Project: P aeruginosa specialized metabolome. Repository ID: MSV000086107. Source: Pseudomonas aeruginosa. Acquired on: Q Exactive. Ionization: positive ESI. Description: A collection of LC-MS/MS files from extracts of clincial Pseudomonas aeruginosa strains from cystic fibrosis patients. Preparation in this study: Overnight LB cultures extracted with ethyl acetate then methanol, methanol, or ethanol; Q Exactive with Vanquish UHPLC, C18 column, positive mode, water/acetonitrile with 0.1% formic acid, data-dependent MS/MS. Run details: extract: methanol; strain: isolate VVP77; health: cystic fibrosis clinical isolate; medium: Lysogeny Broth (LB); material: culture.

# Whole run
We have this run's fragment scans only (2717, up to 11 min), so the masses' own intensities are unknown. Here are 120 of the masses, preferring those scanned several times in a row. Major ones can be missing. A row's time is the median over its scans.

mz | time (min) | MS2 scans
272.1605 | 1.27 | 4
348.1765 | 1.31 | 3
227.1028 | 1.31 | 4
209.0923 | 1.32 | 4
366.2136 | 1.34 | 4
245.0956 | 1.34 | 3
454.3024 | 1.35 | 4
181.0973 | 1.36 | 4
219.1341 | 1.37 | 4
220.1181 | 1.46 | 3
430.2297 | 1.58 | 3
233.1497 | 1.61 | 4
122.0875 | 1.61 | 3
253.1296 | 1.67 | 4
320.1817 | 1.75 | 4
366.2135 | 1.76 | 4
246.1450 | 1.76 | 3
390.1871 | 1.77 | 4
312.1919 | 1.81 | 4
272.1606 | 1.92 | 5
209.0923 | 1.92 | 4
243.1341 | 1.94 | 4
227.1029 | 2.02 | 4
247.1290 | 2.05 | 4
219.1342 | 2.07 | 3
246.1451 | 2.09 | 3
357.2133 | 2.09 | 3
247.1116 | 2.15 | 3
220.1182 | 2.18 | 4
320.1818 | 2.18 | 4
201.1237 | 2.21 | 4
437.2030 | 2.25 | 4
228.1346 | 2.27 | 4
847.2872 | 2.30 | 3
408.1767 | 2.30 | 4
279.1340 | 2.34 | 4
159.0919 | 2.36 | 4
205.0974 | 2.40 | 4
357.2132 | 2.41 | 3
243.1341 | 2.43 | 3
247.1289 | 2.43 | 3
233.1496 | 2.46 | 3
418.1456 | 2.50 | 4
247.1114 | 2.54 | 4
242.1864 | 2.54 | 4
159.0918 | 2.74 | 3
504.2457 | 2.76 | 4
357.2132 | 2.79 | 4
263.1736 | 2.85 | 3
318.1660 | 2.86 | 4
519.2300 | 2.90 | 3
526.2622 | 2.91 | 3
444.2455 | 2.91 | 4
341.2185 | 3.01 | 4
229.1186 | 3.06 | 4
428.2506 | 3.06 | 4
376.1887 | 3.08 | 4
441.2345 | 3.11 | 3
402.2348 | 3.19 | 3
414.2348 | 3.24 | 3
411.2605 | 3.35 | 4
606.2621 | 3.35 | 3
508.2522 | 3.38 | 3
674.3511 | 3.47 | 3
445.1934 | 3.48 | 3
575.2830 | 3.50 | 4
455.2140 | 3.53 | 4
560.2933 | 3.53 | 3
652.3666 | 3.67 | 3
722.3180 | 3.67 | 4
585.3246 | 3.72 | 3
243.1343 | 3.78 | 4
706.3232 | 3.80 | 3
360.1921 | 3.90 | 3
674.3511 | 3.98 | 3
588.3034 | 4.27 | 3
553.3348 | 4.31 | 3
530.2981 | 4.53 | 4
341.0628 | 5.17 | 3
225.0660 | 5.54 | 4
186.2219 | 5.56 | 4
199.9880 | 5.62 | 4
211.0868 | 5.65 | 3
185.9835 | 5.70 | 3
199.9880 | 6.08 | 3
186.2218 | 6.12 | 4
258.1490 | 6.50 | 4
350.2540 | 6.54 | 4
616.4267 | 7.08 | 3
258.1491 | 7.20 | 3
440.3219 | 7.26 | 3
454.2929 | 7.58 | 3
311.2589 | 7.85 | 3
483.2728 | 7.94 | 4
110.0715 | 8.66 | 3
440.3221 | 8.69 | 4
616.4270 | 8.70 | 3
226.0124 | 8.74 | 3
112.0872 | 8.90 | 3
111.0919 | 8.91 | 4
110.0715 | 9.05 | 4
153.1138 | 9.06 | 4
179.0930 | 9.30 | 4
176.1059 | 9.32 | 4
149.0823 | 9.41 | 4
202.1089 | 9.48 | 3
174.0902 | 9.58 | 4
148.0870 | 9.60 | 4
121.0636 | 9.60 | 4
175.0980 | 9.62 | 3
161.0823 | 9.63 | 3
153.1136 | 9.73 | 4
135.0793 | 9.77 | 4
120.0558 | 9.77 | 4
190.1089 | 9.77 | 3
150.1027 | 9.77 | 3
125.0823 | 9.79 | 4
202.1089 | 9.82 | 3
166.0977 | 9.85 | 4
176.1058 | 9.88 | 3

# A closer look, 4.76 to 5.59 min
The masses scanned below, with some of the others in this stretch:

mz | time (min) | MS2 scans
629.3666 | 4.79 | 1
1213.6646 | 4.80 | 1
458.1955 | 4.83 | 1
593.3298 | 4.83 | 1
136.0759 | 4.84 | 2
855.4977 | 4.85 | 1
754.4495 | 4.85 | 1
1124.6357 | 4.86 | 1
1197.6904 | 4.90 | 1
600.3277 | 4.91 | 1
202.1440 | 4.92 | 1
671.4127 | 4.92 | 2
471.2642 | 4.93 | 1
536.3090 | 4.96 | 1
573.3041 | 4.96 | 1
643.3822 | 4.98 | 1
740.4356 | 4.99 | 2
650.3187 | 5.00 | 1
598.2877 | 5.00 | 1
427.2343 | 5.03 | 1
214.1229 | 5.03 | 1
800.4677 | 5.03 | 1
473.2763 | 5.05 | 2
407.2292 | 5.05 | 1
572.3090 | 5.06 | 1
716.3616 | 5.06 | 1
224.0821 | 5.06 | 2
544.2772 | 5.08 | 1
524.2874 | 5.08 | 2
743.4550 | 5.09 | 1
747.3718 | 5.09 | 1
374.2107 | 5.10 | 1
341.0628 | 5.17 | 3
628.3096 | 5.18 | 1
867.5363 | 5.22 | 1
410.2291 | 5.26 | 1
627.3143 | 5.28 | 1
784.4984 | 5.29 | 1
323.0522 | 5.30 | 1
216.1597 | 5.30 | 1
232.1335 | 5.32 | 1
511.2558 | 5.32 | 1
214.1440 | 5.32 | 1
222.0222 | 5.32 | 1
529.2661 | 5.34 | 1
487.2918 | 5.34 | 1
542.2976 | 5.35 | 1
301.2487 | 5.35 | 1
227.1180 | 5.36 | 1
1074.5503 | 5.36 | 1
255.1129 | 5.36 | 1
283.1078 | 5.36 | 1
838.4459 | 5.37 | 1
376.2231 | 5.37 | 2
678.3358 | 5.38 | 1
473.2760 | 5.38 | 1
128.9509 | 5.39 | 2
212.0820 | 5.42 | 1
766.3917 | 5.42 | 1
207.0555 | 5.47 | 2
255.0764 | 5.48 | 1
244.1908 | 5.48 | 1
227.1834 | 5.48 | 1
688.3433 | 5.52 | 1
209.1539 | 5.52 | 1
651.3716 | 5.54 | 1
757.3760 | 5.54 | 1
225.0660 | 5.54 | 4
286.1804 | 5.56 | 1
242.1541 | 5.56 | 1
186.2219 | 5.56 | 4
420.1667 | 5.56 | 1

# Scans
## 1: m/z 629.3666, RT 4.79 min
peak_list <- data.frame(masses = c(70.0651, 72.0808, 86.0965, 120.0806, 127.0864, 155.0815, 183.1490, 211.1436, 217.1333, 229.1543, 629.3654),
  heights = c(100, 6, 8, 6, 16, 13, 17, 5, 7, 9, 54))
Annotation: [M+H]+ of C32H48N6O7; a weak lead is CCC(C)C(NC(=O)C1CCCN1C(=O)C(Cc1ccccc1)NC(=O)C1CCCN1C(=O)CN)C(=O)NC(C(=O)O)C(C)C or something close to it.
Peaks:
- 70.0651 = C4H8N+
- 72.0808 = C4H10N+
- 86.0965 = C5H12N+
- 120.0806 = C8H10N+
- 127.0864 = C6H11N2O+
- 155.0815 = C7H11N2O2+
- 183.1490 = C10H19N2O+
- 211.1436 = C11H19N2O2+
- 217.1333 = C13H17N2O+
- 229.1543 = C11H21N2O3+
- 629.3654 = C32H49N6O7+ (precursor)
Structure candidates for C32H48N6O7 [M+H]+, most likely first:
- CCC(C)C(NC(=O)C1CCCN1C(=O)C(Cc1ccccc1)NC(=O)C1CCCN1C(=O)CN)C(=O)NC(C(=O)O)C(C)C, p=0.44
- CC(C)CC(NC(=O)C1CCCN1C(=O)C(Cc1ccccc1)NC(=O)C1CCCN1C(=O)CN)C(=O)NC(C(=O)O)C(C)C (in silico), p=0.07
- something else, p=0.49

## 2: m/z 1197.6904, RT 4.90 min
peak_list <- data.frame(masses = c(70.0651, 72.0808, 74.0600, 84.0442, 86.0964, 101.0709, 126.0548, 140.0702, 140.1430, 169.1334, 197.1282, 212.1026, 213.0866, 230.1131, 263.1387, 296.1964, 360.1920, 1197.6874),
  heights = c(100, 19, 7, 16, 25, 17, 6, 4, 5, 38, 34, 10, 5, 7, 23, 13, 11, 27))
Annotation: Low-mass fragments fit 169.1334 C9H17N2O+, 126.0548 C6H8NO2+, 101.0709 C4H9N2O+, 86.0964 C5H12N+, 84.0442 C4H6NO+, 74.0600 C3H8NO+, 72.0808 C4H10N+, 70.0651 C4H8N+. Possible markers: 86.0964 (leucine or isoleucine immonium), 84.0442 (glutamate or glutamine fragment), 70.0651 (proline immonium). No confident formula. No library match.

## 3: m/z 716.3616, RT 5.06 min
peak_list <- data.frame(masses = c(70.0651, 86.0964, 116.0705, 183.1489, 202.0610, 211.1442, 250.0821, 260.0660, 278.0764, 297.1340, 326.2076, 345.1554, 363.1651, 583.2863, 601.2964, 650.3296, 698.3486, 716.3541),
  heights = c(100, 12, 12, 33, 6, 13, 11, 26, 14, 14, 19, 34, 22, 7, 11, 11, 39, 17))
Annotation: Ion formula probably C34H50N7O10+.
Peaks:
- 70.0651 = C4H8N+
- 86.0964 = C5H12N+
- 116.0705 = C5H10NO2+
- 183.1489 = C10H19N2O+
- 202.0610 = C10H8N3O2+
- 211.1442 = C11H19N2O2+
- 250.0821 = C11H12N3O4+
- 260.0660 = C12H10N3O4+
- 278.0764 = C12H12N3O5+
- 583.2863 = C29H39N6O7+ (C5H11NO3 lost)
- 601.2964 = C29H41N6O8+ (C5H9NO2 lost)
- 650.3296 = C33H44N7O7+
- 698.3486 = C34H48N7O9+ (H2O lost)
- 716.3541 = C34H50N7O10+ (precursor)

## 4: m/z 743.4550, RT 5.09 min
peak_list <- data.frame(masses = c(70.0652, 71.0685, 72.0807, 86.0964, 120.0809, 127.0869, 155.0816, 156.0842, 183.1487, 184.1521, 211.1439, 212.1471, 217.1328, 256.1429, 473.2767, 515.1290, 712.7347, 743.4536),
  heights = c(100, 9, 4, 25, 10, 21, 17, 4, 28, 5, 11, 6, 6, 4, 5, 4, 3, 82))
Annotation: Ion formula probably C38H60N7O8+. The selected precursor is its M+1 isotope peak.

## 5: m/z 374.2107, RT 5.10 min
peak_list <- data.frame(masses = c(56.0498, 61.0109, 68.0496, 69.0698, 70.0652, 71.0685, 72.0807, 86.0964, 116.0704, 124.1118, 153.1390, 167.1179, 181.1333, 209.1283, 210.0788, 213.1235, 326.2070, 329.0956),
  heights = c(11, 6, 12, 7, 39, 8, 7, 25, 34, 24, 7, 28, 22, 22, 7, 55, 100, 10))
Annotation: Ion formula probably C17H32N3O4S+.
Peaks:
- 56.0498 = C3H6N+
- 61.0109 = C2H5S+
- 68.0496 = C4H6N+
- 69.0698 = C5H9+
- 70.0652 = C4H8N+
- 72.0807 = C4H10N+
- 86.0964 = C5H12N+
- 116.0704 = C5H10NO2+
- 124.1118 = C8H14N+
- 153.1390 = C9H17N2+
- 167.1179 = C9H15N2O+
- 181.1333 = C10H17N2O+ (C7H15NO3S lost)
- 209.1283 = C11H17N2O2+ (C6H15NO2S lost)
- 210.0788 = C7H16NO4S+ (C10H16N2 lost)
- 213.1235 = C10H17N2O3+ (C7H15NOS lost)
- 326.2070 = C16H28N3O4+ (CH4S lost)

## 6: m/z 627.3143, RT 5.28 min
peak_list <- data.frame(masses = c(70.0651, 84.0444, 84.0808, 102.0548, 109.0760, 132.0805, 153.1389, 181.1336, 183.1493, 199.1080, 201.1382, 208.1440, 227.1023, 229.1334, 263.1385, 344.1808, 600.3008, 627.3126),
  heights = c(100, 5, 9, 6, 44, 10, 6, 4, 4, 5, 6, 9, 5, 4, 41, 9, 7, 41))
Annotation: Low-mass fragments fit 153.1389 C9H17N2+, 132.0805 C9H10N+, 109.0760 C6H9N2+, 102.0548 C4H8NO2+, 84.0808 C5H10N+, 70.0651 C4H8N+. Possible markers: 70.0651 (proline immonium). Formula candidates: C31H43N6O8+ 0.12. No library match.

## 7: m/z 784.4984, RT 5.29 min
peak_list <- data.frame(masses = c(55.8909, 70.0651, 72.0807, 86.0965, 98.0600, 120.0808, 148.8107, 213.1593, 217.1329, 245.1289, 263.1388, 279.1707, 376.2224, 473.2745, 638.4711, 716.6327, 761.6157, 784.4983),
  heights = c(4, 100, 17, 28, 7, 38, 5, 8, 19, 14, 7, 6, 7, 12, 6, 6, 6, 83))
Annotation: Low-mass fragments fit 120.0808 C8H10N+, 98.0600 C5H8NO+, 86.0965 C5H12N+, 72.0807 C4H10N+, 70.0651 C4H8N+. Possible markers: 120.0808 (phenylalanine immonium), 86.0965 (leucine or isoleucine immonium), 70.0651 (proline immonium). No confident formula. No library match.

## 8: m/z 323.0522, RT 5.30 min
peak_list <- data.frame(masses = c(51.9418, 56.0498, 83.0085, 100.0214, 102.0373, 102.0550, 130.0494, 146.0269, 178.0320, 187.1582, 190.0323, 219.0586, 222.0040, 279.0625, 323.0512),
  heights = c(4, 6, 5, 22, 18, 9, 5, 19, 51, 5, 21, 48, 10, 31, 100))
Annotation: [M+H]+ of C14H14N2O3S2, probably CN1C(C(=O)O)CSC1c1csc(-c2ccccc2O)n1.
Peaks:
- 56.0498 = C3H6N+
- 100.0214 = C4H6NS+
- 102.0373 = C4H8NS+
- 102.0550 = C4H8NO2+
- 130.0494 = C5H8NO3+ (C9H7NS2 lost)
- 146.0269 = C5H8NO2S+ (*C1SCC(C(=O)O)N1C)
- 178.0320 = C9H8NOS+ (*c1csc(-c2ccccc2O)n1)
- 190.0323 = C10H8NOS+ (C4H7NO2S lost)
- 219.0586 = C11H11N2OS+ (C3H4O2S lost)
- 222.0040 = C10H8NOS2+ (C4H7NO2 lost)
- 279.0625 = C13H15N2OS2+ (CO2 lost)
- 323.0512 = C14H15N2O3S2+ (precursor)
Structure candidates for C14H14N2O3S2 [M+H]+, most likely first:
- CN1C(C(=O)O)CSC1c1csc(-c2ccccc2O)n1, p=0.71
- something else, p=0.29

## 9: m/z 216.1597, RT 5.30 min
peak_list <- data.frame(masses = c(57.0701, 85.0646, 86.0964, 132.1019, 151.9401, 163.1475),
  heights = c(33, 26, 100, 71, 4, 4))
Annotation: Likely formula C11H21NO3 ([M+H]+, ion C11H22NO3+).
Peaks:
- 57.0701 = C4H9+ (C7H13NO3 lost)
- 85.0646 = C5H9O+ (C6H13NO2 lost)
- 86.0964 = C5H12N+ (C6H10O3 lost)
- 132.1019 = C6H14NO2+ (C5H8O lost)
Structure candidates for C11H21NO3 [M+H]+, most likely first:
- 4-methyl-2-(3-methylbutanoylamino)pentanoic acid, CC(C)CC(=O)NC(CC(C)C)C(=O)O (in silico), p=0.05
- 4-methyl-2-(2-methylbutanoylamino)pentanoic acid, CCC(C)C(=O)NC(CC(C)C)C(=O)O, p=0.05
- something else, p=0.90

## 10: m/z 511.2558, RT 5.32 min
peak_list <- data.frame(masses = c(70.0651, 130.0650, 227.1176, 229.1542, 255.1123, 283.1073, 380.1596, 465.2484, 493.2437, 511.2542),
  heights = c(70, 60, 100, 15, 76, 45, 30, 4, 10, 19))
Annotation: Likely formula C27H34N4O6 ([M+H]+, ion C27H35N4O6+).
Peaks:
- 70.0651 = C4H8N+
- 130.0650 = C9H8N+
- 227.1176 = C14H15N2O+
- 229.1542 = C11H21N2O3+
- 255.1123 = C15H15N2O2+
- 283.1073 = C16H15N2O3+
- 380.1596 = C21H22N3O4+ (C6H13NO2 lost)
- 493.2437 = C27H33N4O5+ (H2O lost)
- 511.2542 = C27H35N4O6+ (precursor)

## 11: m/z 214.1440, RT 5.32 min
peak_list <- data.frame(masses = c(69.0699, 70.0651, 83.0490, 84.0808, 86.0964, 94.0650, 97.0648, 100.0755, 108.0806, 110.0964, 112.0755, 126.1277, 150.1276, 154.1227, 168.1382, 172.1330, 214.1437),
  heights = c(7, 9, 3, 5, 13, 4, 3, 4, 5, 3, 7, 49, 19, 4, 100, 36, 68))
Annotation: Likely formula C11H19NO3 ([M+H]+, ion C11H20NO3+).
Peaks:
- 69.0699 = C5H9+ (C6H11NO3 lost)
- 70.0651 = C4H8N+ (C7H12O3 lost)
- 84.0808 = C5H10N+ (C6H10O3 lost)
- 86.0964 = C5H12N+ (C6H8O3 lost)
- 94.0650 = C6H8N+ (C5H12O3 lost)
- 108.0806 = C7H10N+ (C4H10O3 lost)
- 112.0755 = C6H10NO+ (C5H10O2 lost)
- 126.1277 = C8H16N+ (C3H4O3 lost)
- 150.1276 = C10H16N+ (CH2O2 + H2O lost)
- 154.1227 = C9H16NO+ (C2H4O2 lost)
- 168.1382 = C10H18NO+ (CH2O2 lost)
- 172.1330 = C9H18NO2+ (C2H2O lost)
- 214.1437 = C11H20NO3+ (precursor)
Structure candidates for C11H19NO3 [M+H]+, most likely first:
- 4-methyl-2-[[(Z)-4-oxopent-2-en-2-yl]amino]pentanoic acid, CC(=O)C=C(C)NC(CC(C)C)C(=O)O, p=0.30
- CCC(C)C(NC(C)=CC(C)=O)C(=O)O (in silico), p=0.03
- something else, p=0.67

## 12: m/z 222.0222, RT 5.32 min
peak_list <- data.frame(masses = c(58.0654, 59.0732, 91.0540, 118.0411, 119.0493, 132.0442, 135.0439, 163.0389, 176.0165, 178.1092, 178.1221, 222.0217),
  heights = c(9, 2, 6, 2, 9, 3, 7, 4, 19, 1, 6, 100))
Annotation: Likely formula C10H7NO3S ([M+H]+, ion C10H8NO3S+).
Peaks:
- 91.0540 = C7H7+ (C3HNO3S lost)
- 118.0411 = C8H6O+•
- 119.0493 = C8H7O+ (C2HNO2S lost)
- 132.0442 = C8H6NO+ (C2H2O2S lost)
- 135.0439 = C8H7O2+ (C2HNOS lost)
- 163.0389 = C9H7O3+ (CHNS lost)
- 176.0165 = C9H6NOS+ (CH2O2 lost)
- 222.0217 = C10H8NO3S+ (precursor)
Structure candidates for C10H7NO3S [M+H]+, most likely first:
- 4-(4-hydroxyphenyl)-1,3-thiazole-2-carboxylic acid, O=C(O)c1nc(-c2ccc(O)cc2)cs1, p=0.07
- Aeruginoic acid, O=C(O)c1csc(-c2ccccc2O)n1, p=0.05
- something else, p=0.88

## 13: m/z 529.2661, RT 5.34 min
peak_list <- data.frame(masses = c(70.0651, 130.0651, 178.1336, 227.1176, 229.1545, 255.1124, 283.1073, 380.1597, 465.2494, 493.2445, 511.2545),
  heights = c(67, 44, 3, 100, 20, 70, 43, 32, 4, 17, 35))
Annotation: Composition C27H37N4O7+; not identified further. This ion alone may not settle the call.
Peaks:
- 70.0651 = C4H8N+
- 130.0651 = C9H8N+
- 227.1176 = C14H15N2O+
- 229.1545 = C11H21N2O3+
- 255.1124 = C15H15N2O2+
- 283.1073 = C16H15N2O3+
- 380.1597 = C21H22N3O4+ (C6H15NO3 lost)
- 465.2494 = C26H33N4O4+ (CH2O2 + H2O lost)
- 493.2445 = C27H33N4O5+ (2 H2O lost)
- 511.2545 = C27H35N4O6+ (H2O lost)

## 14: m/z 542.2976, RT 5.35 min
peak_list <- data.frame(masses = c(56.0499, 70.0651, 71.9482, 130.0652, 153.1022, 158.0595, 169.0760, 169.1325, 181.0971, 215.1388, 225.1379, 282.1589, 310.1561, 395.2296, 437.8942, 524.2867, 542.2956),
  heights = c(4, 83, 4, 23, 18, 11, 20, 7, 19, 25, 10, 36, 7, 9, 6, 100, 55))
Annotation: Mass differences fit H2O to 524.2867. Low-mass fragments fit 158.0595 C10H8NO+, 153.1022 C8H13N2O+, 130.0652 C9H8N+, 70.0651 C4H8N+. Possible markers: 130.0652 (indole methylene), 70.0651 (proline immonium). No confident formula. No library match.

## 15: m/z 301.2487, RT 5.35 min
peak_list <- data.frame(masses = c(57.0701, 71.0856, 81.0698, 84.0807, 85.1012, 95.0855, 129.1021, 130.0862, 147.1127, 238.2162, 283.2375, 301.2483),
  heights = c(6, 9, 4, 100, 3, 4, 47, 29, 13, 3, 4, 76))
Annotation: [M+H]+, C16H32N2O3, C(CC)CCCCCCC(=O)NC(CCCCN)C(=O)O, Lys-C10:0 [level 2] The isomer C10:0 N-Acyl Lysine (CCCCCCCCCC(=O)NCCCCC(N)C(=O)O) fits about as well.
Peaks:
- 57.0701 = C4H9+
- 71.0856 = C5H11+
- 81.0698 = C6H9+
- 84.0807 = C5H10N+
- 85.1012 = C6H13+
- 95.0855 = C7H11+
- 129.1021 = C6H13N2O+ (C10H20O2 lost)
- 130.0862 = C6H12NO2+ (C10H21NO lost)
- 147.1127 = C6H15N2O2+ (C10H18O lost)
- 238.2162 = C15H28NO+ (CH5NO2 lost)
- 283.2375 = C16H31N2O2+ (H2O lost)
- 301.2483 = C16H33N2O3+ (precursor)

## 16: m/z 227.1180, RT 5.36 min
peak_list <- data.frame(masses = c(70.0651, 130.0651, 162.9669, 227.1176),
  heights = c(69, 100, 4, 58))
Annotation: Composition C14H15N2O+; not identified further.
Peaks:
- 70.0651 = C4H8N+ (C10H7NO lost)
- 130.0651 = C9H8N+ (C5H7NO lost)
- 227.1176 = C14H15N2O+ (precursor)

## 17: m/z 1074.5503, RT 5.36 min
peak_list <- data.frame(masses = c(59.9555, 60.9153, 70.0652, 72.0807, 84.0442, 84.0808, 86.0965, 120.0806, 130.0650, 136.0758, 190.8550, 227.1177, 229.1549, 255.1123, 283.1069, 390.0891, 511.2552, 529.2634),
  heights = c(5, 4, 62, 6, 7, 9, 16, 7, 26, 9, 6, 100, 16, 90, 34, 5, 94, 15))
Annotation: Low-mass fragments fit 136.0758 C8H10NO+, 130.0650 C9H8N+, 120.0806 C8H10N+, 86.0965 C5H12N+, 84.0808 C5H10N+, 84.0442 C4H6NO+, 72.0807 C4H10N+, 70.0652 C4H8N+. Possible markers: 130.0650 (indole methylene), 86.0965 (leucine or isoleucine immonium), 70.0652 (proline immonium). No confident formula. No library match.

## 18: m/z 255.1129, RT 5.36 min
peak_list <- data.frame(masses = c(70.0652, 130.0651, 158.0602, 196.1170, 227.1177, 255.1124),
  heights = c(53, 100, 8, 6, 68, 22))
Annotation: Composition C15H15N2O2+; not identified further.
Peaks:
- 70.0652 = C4H8N+ (C11H7NO2 lost)
- 130.0651 = C9H8N+ (C6H7NO2 lost)
- 158.0602 = C10H8NO+ (C5H7NO lost)
- 227.1177 = C14H15N2O+ (CO lost)
- 255.1124 = C15H15N2O2+ (precursor)

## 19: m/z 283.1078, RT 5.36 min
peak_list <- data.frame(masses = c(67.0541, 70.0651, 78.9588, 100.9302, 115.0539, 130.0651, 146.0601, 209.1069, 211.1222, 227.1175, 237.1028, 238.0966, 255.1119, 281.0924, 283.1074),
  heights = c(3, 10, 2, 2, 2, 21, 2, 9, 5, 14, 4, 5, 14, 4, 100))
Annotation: Composition C16H15N2O3+; not identified further.
Peaks:
- 67.0541 = C5H7+
- 70.0651 = C4H8N+
- 115.0539 = C9H7+ (C7H8N2O3 lost)
- 130.0651 = C9H8N+ (C7H7NO3 lost)
- 146.0601 = C9H8NO+ (C7H7NO2 lost)
- 209.1069 = C14H13N2+ (C2H2O3 lost)
- 211.1222 = C14H15N2+ (C2O3 lost)
- 227.1175 = C14H15N2O+ (C2O2 lost)
- 237.1028 = C15H13N2O+ (CH2O2 lost)
- 255.1119 = C15H15N2O2+ (CO lost)
- 283.1074 = C16H15N2O3+ (precursor)

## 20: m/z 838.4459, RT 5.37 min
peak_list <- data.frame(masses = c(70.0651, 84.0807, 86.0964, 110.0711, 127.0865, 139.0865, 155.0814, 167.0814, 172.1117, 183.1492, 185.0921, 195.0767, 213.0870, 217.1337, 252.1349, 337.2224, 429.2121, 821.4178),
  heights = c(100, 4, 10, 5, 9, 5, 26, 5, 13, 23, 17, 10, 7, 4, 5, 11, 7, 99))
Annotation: Likely formula C41H56N8O10 ([M+NH4]+, ion C41H60N9O10+).
Peaks:
- 70.0651 = C4H8N+
- 84.0807 = C5H10N+
- 86.0964 = C5H12N+
- 110.0711 = C5H8N3+
- 127.0865 = C6H11N2O+
- 139.0865 = C7H11N2O+
- 155.0814 = C7H11N2O2+
- 167.0814 = C8H11N2O2+
- 172.1117 = C12H14N+
- 183.1492 = C10H19N2O+
- 185.0921 = C8H13N2O3+
- 195.0767 = C9H11N2O3+
- 213.0870 = C9H13N2O4+
- 217.1337 = C13H17N2O+
- 252.1349 = C12H18N3O3+
- 821.4178 = C41H57N8O10+ (NH3 lost)

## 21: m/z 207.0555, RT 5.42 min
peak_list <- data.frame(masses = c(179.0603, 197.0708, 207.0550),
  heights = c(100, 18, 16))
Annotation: Composition C13H7N2O+; not identified further.
Peaks:
- 179.0603 = C12H7N2+ (CO lost)
- 207.0550 = C13H7N2O+ (precursor)

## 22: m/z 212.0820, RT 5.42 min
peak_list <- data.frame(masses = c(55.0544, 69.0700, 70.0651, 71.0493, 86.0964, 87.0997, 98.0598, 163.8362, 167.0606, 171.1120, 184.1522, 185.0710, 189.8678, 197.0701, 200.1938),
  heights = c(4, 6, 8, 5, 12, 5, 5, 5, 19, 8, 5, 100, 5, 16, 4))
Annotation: Likely formula C12H9N3O ([M+H]+, ion C12H10N3O+).
Peaks:
- 167.0606 = C11H7N2+ (CH3NO lost)
- 185.0710 = C11H9N2O+ (HCN lost)
Structure candidates for C12H9N3O [M+H]+, most likely first:
- 9H-Pyrido[3,4-b]indole-1-carboxamide, NC(=O)c1nccc2c1[nH]c1ccccc12, p=0.25
- 9H-pyrido[3,4-b]indole-3-carboxamide, NC(=O)c1cc2c(cn1)[nH]c1ccccc12, p=0.12
- something else, p=0.63

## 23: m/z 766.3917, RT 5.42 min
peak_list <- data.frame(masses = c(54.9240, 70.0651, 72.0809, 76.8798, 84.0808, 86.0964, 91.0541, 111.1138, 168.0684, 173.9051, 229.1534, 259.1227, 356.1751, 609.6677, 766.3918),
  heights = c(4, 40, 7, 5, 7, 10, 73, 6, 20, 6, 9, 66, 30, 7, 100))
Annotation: Low-mass fragments fit 91.0541 C7H7+, 86.0964 C5H12N+, 84.0808 C5H10N+, 72.0809 C4H10N+, 70.0651 C4H8N+. Possible markers: 91.0541 (benzyl or tropylium), 70.0651 (proline immonium). No confident formula. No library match.

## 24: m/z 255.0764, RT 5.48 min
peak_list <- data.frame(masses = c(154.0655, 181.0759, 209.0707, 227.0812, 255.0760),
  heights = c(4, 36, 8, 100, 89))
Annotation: Likely formula C14H10N2O3 ([M+H]+, ion C14H11N2O3+).
Peaks:
- 154.0655 = C11H8N+ (C3H3NO3 lost)
- 181.0759 = C12H9N2+ (C2H2O3 lost)
- 209.0707 = C13H9N2O+ (CH2O2 lost)
- 227.0812 = C13H11N2O2+ (CO lost)
- 255.0760 = C14H11N2O3+ (precursor)
Structure candidates for C14H10N2O3 [M+H]+, most likely first:
- 9H-Pyrido(3,4-b)indole-3-carboxylic acid, 1-acetyl-, CC(=O)c1nc(C(=O)O)cc2c1[nH]c1ccccc12, p=0.15
- O=C(O)c1cc2c([nH]c3ccccc32)c(C=CO)n1 (in silico), p=0.10
- something else, p=0.75

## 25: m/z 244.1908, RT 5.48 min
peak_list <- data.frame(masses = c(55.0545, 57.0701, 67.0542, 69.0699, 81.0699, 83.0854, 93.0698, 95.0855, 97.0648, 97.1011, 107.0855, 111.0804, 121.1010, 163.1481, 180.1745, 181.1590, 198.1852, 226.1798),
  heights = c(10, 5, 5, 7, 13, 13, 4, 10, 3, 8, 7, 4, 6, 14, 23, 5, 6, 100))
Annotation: Likely formula C13H25NO3 ([M+H]+, ion C13H26NO3+). Class: Fatty Acyls.
Peaks:
- 55.0545 = C4H7+ (C9H19NO3 lost)
- 57.0701 = C4H9+ (C9H17NO3 lost)
- 67.0542 = C5H7+ (C8H19NO3 lost)
- 69.0699 = C5H9+ (C8H17NO3 lost)
- 81.0699 = C6H9+ (C7H17NO3 lost)
- 83.0854 = C6H11+ (C7H15NO3 lost)
- 95.0855 = C7H11+ (C6H15NO3 lost)
- 97.1011 = C7H13+ (C6H13NO3 lost)
- 107.0855 = C8H11+
- 121.1010 = C9H13+
- 163.1481 = C12H19+
- 180.1745 = C12H22N+ (CH2O2 + H2O lost)
- 181.1590 = C12H21O+ (CH5NO2 lost)
- 198.1852 = C12H24NO+ (CH2O2 lost)
- 226.1798 = C13H24NO2+ (H2O lost)
Structure candidates for C13H25NO3 [M+H]+, most likely first:
- 13-amino-13-oxotridecanoic acid, NC(=O)CCCCCCCCCCCC(=O)O (in silico), p=0.21
- something else, p=0.79

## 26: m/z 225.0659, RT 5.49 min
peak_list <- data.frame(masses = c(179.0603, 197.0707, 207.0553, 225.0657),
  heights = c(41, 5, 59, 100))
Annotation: [M+H]+ of C13H8N2O2, probably phenazine-1-carboxylic acid, O=C(O)c1cccc2nc3ccccc3nc12.
Peaks:
- 179.0603 = C12H7N2+ (CH2O2 lost)
- 197.0707 = C12H9N2O+ (CO lost)
- 207.0553 = C13H7N2O+ (H2O lost)
- 225.0657 = C13H9N2O2+ (precursor)
Structure candidates for C13H8N2O2 [M+H]+, most likely first:
- phenazine-1-carboxylic acid, O=C(O)c1cccc2nc3ccccc3nc12, p=0.90
- something else, p=0.10

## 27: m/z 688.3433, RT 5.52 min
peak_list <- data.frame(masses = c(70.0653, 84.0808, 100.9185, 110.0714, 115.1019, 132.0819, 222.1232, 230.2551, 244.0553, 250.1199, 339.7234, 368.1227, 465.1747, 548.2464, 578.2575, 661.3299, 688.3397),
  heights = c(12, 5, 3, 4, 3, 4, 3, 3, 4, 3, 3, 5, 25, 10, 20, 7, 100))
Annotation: Likely formula C34H47N7O7 ([M+Na]+, ion C34H47N7NaO7+). This ion alone may not settle the call.
Peaks:
- 70.0653 = C4H8N+
- 84.0808 = C5H10N+
- 110.0714 = C5H8N3+
- 222.1232 = C11H16N3O2+
- 244.0553 = C7H7N7NaO2+
- 250.1199 = C15H17NNaO+
- 465.1747 = C22H26N4NaO6+
- 548.2464 = C27H35N5NaO6+ (C7H12N2O lost)
- 578.2575 = C28H37N5NaO7+ (C6H10N2 lost)
- 661.3299 = C33H46N6NaO7+ (HCN lost)
- 688.3397 = C34H47N7NaO7+ (precursor)

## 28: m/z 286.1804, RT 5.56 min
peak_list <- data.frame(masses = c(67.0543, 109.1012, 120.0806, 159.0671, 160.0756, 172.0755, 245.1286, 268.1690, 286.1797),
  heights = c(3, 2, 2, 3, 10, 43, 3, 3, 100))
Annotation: Likely formula C18H23NO2 ([M+H]+, ion C18H24NO2+).
Peaks:
- 67.0543 = C5H7+
- 120.0806 = C8H10N+ (C10H14O2 lost)
- 160.0756 = C10H10NO+ (C8H14O lost)
- 172.0755 = C11H10NO+ (C7H14O lost)
- 268.1690 = C18H22NO+ (H2O lost)
- 286.1797 = C18H24NO2+ (precursor)

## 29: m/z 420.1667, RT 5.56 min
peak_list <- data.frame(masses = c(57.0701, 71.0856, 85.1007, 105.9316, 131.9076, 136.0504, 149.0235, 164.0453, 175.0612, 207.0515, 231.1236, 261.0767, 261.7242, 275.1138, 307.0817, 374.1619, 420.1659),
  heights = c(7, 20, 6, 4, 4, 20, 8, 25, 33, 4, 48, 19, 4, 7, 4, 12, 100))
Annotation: Likely formula C22H21N5O4 ([M+H]+, ion C22H22N5O4+). Class: Carboxylic acids and derivatives.
Peaks:
- 57.0701 = C4H9+
- 71.0856 = C5H11+
- 85.1007 = C6H13+
- 136.0504 = C6H6N3O+
- 149.0235 = C8H5O3+
- 164.0453 = C7H6N3O2+
- 175.0612 = C8H7N4O+
- 207.0515 = C8H7N4O3+
- 231.1236 = C12H15N4O+ (C10H7NO3 lost)
- 261.0767 = C15H9N4O+ (C7H13NO3 lost)
- 275.1138 = C13H15N4O3+ (C9H7NO lost)
- 307.0817 = C16H11N4O3+ (C6H11NO lost)
- 374.1619 = C21H20N5O2+ (CH2O2 lost)
- 420.1659 = C22H22N5O4+ (precursor)

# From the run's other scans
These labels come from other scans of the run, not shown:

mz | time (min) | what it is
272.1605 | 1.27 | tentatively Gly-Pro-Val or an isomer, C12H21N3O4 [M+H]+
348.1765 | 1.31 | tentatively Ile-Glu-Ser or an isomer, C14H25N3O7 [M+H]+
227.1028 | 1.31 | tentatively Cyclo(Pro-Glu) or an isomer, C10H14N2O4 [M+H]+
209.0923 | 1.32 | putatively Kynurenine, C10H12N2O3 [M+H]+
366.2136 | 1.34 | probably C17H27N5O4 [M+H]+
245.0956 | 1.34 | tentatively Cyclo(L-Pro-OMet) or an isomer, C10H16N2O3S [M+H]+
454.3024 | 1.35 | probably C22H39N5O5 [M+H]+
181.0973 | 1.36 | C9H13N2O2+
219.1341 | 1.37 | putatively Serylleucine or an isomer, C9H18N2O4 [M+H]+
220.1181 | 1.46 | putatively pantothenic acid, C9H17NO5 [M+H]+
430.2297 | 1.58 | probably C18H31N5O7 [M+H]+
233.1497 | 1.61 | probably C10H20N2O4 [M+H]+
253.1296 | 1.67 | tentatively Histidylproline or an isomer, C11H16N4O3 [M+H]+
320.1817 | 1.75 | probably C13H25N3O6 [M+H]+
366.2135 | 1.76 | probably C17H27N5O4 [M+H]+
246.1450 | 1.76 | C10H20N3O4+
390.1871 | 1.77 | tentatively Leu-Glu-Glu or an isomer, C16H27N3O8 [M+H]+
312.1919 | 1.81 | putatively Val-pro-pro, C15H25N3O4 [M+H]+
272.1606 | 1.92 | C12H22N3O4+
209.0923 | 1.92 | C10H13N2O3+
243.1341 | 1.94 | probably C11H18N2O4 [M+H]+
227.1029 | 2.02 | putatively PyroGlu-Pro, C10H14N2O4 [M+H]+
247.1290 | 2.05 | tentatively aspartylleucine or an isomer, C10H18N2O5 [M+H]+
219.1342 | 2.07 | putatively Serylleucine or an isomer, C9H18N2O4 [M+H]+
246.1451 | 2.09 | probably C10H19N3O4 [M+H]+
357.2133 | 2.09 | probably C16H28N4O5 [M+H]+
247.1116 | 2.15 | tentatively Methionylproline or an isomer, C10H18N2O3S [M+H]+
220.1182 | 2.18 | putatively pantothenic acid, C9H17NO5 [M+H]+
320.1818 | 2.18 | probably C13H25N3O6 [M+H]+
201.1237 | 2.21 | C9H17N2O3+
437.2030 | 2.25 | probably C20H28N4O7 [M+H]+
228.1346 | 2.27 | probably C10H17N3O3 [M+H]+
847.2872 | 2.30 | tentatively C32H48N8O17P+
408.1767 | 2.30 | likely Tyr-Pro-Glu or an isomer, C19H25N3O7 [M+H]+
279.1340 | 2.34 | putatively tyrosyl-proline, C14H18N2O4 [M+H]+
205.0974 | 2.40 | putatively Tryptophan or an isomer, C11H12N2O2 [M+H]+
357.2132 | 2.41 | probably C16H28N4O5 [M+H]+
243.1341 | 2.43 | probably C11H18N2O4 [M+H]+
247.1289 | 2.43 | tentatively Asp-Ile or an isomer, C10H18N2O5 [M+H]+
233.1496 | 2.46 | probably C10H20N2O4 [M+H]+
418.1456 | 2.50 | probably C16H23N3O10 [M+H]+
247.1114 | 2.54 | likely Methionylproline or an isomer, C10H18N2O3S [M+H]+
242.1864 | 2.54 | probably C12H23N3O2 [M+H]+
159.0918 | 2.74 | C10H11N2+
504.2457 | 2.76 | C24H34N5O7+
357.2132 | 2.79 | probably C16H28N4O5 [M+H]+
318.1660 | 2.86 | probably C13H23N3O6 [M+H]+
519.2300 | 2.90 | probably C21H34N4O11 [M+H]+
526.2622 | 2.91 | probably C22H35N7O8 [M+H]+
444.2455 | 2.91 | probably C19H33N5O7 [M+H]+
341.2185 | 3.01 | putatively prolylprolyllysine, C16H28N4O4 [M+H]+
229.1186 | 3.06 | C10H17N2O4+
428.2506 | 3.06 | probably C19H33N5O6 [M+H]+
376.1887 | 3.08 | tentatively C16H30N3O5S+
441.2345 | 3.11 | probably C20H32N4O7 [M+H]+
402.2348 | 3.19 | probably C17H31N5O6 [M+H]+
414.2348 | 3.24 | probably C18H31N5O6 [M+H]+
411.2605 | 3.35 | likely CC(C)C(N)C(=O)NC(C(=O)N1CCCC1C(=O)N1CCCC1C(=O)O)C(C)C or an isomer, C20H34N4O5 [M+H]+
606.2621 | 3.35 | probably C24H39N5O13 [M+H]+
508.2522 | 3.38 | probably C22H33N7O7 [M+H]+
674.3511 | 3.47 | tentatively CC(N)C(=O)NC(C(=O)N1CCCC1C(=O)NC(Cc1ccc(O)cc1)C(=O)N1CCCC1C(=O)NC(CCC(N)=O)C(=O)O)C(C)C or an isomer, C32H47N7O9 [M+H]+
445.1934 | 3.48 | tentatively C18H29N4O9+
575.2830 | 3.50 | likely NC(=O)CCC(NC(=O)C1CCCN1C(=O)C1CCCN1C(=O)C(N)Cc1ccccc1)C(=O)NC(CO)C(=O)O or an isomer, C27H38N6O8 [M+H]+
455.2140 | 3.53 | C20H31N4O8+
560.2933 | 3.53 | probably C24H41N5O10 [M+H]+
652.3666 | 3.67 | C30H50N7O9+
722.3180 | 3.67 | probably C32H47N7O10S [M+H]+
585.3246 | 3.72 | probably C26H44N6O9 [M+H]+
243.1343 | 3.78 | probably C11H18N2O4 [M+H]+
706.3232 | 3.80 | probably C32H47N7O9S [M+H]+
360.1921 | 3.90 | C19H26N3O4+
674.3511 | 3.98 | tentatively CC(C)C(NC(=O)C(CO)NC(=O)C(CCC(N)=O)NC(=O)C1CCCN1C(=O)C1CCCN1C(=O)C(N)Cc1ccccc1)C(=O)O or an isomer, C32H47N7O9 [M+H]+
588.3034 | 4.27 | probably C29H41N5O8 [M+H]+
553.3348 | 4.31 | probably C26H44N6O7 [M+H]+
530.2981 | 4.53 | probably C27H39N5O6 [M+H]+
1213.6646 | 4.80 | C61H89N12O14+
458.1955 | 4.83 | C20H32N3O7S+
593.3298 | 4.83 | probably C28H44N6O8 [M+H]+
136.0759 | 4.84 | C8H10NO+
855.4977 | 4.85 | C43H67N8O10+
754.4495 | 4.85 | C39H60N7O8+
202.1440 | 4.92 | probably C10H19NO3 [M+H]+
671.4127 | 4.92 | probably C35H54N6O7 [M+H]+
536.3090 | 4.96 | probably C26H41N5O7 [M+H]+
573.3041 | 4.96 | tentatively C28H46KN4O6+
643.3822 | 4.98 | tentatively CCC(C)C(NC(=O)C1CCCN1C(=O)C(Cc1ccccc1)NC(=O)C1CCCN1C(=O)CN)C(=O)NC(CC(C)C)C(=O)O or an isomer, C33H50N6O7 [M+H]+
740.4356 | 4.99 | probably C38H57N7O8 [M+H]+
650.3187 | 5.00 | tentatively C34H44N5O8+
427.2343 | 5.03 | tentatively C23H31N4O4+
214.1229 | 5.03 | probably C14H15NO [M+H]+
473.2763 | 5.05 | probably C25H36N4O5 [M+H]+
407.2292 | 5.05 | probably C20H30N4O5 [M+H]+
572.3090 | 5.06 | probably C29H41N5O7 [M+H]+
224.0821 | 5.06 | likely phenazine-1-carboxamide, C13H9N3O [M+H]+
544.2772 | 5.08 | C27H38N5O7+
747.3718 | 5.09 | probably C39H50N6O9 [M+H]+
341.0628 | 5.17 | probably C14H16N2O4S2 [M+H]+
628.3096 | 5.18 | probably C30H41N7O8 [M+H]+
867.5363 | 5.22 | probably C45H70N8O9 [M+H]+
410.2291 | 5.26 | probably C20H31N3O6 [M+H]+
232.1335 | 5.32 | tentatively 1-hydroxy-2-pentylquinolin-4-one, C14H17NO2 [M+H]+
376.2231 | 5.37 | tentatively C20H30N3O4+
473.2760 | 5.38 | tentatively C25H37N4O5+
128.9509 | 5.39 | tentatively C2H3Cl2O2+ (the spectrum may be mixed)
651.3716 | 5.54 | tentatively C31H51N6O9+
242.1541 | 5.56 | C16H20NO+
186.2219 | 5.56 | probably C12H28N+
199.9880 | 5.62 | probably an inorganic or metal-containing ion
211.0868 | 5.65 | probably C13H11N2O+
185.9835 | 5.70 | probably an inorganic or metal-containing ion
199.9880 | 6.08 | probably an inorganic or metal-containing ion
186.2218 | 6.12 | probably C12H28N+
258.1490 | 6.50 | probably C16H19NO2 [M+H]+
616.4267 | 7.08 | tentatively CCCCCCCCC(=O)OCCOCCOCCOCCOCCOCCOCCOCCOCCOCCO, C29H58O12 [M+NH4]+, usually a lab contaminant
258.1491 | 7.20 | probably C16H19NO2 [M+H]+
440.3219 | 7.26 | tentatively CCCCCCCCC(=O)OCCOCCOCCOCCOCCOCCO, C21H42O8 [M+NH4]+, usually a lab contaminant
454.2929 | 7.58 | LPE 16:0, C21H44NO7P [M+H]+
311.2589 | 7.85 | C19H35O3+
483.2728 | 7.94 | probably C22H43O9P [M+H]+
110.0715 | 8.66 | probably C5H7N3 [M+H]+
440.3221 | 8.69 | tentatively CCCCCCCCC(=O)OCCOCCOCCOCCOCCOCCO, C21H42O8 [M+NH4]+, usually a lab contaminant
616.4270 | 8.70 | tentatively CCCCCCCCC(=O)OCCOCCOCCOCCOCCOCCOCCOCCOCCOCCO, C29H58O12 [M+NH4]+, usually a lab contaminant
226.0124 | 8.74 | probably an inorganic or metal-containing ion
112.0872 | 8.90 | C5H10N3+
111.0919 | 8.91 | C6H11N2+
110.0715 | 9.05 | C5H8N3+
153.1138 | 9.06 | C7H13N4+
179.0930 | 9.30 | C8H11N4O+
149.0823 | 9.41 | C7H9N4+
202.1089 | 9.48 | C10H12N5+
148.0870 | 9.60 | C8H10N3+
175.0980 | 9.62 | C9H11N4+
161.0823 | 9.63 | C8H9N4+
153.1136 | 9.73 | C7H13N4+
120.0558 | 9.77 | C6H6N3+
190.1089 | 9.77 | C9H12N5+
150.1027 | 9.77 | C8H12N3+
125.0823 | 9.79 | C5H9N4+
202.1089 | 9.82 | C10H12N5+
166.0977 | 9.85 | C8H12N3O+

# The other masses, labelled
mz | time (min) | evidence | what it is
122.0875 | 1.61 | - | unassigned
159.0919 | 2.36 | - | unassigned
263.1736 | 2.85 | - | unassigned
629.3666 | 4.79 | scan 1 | tentatively CCC(C)C(NC(=O)C1CCCN1C(=O)C(Cc1ccccc1)NC(=O)C1CCCN1C(=O)CN)C(=O)NC(C(=O)O)C(C)C or an isomer, C32H48N6O7 [M+H]+
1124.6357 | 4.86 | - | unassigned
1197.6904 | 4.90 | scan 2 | unassigned
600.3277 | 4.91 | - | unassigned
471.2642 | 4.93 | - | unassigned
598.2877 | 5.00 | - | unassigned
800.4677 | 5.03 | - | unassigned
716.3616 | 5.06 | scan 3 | tentatively C34H50N7O10+
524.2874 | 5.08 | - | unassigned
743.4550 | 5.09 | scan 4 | perhaps an isotope peak of C38H60N7O8+
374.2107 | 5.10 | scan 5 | tentatively C17H32N3O4S+
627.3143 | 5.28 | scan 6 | unassigned
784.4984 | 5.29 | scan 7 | unassigned
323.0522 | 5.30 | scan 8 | likely CN1C(C(=O)O)CSC1c1csc(-c2ccccc2O)n1, C14H14N2O3S2 [M+H]+
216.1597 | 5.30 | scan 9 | probably C11H21NO3 [M+H]+
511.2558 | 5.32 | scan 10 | probably C27H34N4O6 [M+H]+
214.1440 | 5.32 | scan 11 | probably C11H19NO3 [M+H]+
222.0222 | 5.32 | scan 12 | probably C10H7NO3S [M+H]+
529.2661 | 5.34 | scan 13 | probably C27H37N4O7+
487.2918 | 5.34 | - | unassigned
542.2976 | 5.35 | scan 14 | unassigned
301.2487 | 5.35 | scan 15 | putatively Lys-C10:0 or an isomer, C16H32N2O3 [M+H]+
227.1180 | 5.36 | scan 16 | C14H15N2O+
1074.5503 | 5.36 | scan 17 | unassigned
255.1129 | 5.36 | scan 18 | C15H15N2O2+
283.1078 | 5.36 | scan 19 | C16H15N2O3+
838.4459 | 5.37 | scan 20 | probably C41H56N8O10 [M+NH4]+
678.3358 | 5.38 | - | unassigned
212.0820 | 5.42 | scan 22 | probably C12H9N3O [M+H]+
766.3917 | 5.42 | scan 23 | unassigned
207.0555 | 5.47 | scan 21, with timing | probably [M+H-H2O]+ of the molecule that gives 225.0660 (likely phenazine-1-carboxylic acid)
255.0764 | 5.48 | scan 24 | probably C14H10N2O3 [M+H]+
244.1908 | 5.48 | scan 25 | probably C13H25NO3 [M+H]+
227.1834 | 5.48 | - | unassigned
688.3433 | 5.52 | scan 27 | probably C34H47N7O7 [M+Na]+
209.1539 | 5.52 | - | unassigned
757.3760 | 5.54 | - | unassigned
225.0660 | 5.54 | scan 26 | likely phenazine-1-carboxylic acid, C13H8N2O2 [M+H]+
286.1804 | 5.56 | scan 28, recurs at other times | probably C18H23NO2 [M+H]+ (perhaps background, or a peak's tail)
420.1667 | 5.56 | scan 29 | probably C22H21N5O4 [M+H]+
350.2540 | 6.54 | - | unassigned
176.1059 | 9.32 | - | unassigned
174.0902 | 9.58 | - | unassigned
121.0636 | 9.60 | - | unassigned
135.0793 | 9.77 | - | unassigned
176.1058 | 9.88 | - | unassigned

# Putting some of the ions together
- At 5.54 min, 2 masses probably come from one molecule, likely phenazine-1-carboxylic acid (C13H8N2O2): 225.0660 [M+H]+ and 207.0555 [M+H-H2O]+.